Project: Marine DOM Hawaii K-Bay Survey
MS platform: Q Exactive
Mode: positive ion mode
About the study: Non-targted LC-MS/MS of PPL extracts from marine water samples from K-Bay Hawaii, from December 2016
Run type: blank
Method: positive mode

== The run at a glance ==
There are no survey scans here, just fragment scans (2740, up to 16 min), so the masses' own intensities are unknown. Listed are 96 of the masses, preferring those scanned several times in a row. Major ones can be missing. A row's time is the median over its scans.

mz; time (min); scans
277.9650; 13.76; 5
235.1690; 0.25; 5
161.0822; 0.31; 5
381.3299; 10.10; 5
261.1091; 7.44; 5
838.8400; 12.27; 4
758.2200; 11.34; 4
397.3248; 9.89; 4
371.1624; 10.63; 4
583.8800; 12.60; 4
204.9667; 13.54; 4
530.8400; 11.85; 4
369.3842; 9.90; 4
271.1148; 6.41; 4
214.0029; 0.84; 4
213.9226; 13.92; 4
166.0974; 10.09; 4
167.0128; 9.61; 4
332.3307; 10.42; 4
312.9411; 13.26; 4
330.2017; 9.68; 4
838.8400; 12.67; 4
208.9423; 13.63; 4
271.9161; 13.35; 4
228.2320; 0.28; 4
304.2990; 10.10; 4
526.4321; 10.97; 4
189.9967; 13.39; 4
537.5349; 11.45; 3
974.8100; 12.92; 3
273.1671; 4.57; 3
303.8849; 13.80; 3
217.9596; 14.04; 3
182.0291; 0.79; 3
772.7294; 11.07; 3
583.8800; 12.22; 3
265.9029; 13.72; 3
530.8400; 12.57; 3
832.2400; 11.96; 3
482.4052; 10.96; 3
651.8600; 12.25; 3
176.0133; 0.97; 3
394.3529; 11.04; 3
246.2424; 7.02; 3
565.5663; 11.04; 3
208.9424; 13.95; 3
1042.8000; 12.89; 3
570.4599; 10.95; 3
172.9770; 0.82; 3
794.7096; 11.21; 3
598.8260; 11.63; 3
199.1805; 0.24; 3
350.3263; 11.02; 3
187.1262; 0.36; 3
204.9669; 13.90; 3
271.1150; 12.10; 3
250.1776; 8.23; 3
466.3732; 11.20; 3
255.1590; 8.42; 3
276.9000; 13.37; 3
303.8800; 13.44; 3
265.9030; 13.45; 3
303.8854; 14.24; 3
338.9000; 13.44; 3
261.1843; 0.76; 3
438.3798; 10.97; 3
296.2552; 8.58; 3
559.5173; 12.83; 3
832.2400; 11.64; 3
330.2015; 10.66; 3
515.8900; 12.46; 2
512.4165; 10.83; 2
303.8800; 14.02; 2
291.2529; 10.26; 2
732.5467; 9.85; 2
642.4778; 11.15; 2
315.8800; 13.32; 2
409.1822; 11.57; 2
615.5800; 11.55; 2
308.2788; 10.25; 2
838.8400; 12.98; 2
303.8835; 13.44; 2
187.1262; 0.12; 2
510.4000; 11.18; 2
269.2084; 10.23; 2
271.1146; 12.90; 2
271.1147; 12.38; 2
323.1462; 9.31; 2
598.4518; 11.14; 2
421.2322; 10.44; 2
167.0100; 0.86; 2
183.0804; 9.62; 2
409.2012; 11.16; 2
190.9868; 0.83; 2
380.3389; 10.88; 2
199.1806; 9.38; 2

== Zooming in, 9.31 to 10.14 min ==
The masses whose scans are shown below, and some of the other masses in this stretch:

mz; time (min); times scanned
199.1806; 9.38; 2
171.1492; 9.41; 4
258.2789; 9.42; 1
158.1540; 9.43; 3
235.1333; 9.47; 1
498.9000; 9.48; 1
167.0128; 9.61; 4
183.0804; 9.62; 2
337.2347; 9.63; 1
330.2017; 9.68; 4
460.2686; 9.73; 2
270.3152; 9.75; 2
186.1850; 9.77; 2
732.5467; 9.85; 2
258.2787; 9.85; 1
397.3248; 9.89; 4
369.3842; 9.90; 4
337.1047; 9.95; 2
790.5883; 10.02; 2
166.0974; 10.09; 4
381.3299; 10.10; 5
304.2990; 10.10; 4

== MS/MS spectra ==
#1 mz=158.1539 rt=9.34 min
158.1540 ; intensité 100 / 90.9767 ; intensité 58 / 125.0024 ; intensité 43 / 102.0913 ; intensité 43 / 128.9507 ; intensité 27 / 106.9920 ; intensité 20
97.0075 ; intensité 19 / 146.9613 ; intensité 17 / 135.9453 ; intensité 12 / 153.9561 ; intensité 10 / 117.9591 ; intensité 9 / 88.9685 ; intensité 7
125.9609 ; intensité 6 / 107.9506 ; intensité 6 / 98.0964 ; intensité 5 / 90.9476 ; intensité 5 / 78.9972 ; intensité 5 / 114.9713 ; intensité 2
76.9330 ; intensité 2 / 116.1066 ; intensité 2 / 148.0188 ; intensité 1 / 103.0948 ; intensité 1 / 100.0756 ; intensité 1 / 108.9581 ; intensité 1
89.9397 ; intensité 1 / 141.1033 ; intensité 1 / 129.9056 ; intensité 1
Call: C9H20NO+; most likely C9H19NO as [M+H]+. No structure assigned. Much of the strong signal is not assigned to this ion.

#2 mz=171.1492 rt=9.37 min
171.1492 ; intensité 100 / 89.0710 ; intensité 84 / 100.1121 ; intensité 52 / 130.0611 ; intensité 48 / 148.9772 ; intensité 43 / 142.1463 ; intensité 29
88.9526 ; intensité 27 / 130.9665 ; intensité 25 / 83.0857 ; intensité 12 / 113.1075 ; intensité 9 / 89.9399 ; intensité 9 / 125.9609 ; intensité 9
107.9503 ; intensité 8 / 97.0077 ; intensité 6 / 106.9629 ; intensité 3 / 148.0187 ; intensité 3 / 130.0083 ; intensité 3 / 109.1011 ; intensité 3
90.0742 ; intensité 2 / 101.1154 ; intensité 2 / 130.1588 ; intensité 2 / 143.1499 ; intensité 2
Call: C9H19N2O+; most likely C9H18N2O as [M+H]+. No structure assigned. Confidence 0.94.
Structure candidates for C9H18N2O [M+H]+, most likely first: 2-amino-N-cyclohexylpropanamide, CC(N)C(=O)NC1CCCCC1 (0.20); 1-Cyclohexyl-3-ethylurea, CCNC(=O)NC1CCCCC1 (0.08); none of these (0.72)
Fragment ions: 83.0857 = C6H11+ (loss of C3H8N2O); 89.0710 = C3H9N2O+ (loss of C6H10); 100.1121 = C6H14N+ (loss of C3H5NO); 113.1075 = C6H13N2+ (loss of C3H6O); 171.1492 = precursor

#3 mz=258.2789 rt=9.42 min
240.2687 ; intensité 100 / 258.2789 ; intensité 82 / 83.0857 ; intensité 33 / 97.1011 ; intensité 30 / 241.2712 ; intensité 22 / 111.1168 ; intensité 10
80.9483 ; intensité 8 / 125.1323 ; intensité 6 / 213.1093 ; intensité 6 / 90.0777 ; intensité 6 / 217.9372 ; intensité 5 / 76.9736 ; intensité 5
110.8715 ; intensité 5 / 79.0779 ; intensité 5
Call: C16H36NO+; most likely C16H35NO as [M+H]+. No structure assigned. Confidence 0.97.
Structure candidates for C16H35NO [M+H]+, most likely first: 1-aminohexadecan-2-ol, CCCCCCCCCCCCCCC(O)CN (0.30); none of these (0.70)
Fragment ions: 83.0857 = C6H11+; 97.1011 = C7H13+; 111.1168 = C8H15+; 125.1323 = C9H17+; 240.2687 = C16H34N+ (loss of H2O); 258.2789 = precursor

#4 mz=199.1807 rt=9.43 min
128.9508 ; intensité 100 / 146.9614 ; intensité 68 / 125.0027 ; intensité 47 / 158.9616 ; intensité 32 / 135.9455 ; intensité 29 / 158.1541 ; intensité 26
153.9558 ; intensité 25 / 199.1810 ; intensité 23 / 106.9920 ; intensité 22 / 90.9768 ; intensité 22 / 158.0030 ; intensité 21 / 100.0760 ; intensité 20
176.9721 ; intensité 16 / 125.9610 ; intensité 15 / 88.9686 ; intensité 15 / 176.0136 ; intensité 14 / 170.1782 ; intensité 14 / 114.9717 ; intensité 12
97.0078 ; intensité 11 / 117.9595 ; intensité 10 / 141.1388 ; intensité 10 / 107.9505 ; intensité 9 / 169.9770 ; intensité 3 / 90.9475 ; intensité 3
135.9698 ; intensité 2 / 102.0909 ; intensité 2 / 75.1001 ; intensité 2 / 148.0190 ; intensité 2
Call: Tentative composition C11H23N2O+. This ion alone may not settle the call. Much of the strong signal is not assigned to this ion.

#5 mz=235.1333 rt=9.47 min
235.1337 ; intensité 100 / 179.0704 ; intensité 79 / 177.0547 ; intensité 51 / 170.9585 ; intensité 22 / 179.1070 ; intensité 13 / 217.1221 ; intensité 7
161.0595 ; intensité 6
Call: C14H19O3+; most likely C14H18O3 as [M+H]+. No structure assigned. Confidence 0.90.
Fragment ions: 161.0595 = C10H9O2+ (loss of C4H10O); 177.0547 = C10H9O3+ (loss of C4H10); 179.0704 = C10H11O3+ (loss of C4H8); 179.1070 = C11H15O2+ (loss of C3H4O); 217.1221 = C14H17O2+ (loss of H2O); 235.1337 = precursor

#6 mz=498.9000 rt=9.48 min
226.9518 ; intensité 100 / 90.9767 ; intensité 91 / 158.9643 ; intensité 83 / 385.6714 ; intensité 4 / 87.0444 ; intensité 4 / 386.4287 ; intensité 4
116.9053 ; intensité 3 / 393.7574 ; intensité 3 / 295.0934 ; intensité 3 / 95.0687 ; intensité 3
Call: Likely salt cluster ion. Confidence 0.96.

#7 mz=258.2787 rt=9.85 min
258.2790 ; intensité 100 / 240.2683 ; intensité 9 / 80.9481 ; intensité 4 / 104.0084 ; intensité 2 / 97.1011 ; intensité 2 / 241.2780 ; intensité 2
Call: C16H36NO+; most likely C16H35NO as [M+H]+. No structure assigned. Confidence 0.94.
Structure candidates for C16H35NO [M+H]+, most likely first: 1-aminohexadecan-2-ol, CCCCCCCCCCCCCCC(O)CN (0.47); none of these (0.53)
Fragment ions: 97.1011 = C7H13+; 240.2683 = C16H34N+ (loss of H2O); 258.2790 = precursor

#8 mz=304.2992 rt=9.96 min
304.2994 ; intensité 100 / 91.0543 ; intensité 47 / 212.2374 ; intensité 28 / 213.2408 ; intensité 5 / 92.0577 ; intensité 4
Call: Benzododecinium, CCCCCCCCCCCC[N+](C)(C)Cc1ccccc1 or a close isomer (C21H38N, [M]+). Confidence 0.97. Likely class: Benzene and substituted derivatives.
Fragment ions: 91.0543 = C7H7+; 212.2374 = C14H30N+ (loss of C7H8); 304.2994 = precursor

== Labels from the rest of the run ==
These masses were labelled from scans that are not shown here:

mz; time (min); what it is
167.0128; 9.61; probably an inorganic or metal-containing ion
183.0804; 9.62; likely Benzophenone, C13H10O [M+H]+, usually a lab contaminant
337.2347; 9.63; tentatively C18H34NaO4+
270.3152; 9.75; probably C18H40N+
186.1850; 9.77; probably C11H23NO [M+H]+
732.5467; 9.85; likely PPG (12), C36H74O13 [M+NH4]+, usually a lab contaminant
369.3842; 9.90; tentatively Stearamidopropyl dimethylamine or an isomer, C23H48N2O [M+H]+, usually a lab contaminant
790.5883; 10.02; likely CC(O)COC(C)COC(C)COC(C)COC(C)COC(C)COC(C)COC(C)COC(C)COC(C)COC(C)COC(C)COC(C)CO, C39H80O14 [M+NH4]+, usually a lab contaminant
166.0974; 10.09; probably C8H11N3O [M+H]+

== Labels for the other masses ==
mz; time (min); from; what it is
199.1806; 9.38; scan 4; tentatively C11H23N2O+ (the spectrum may be mixed)
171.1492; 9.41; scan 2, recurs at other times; probably C9H18N2O [M+H]+ (perhaps background, or a peak's tail)
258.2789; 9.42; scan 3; probably C16H35NO [M+H]+
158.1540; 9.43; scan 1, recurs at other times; probably C9H19NO [M+H]+ (the spectrum may be mixed) (perhaps background, or a peak's tail)
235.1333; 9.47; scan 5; probably C14H18O3 [M+H]+
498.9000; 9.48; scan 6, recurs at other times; probably a salt cluster ion (perhaps background, or a peak's tail)
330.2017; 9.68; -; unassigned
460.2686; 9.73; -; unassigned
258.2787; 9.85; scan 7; probably C16H35NO [M+H]+
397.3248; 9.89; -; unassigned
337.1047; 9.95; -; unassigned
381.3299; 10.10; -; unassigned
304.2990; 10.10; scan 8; Benzododecinium or an isomer, C21H38N [M]+, usually a lab contaminant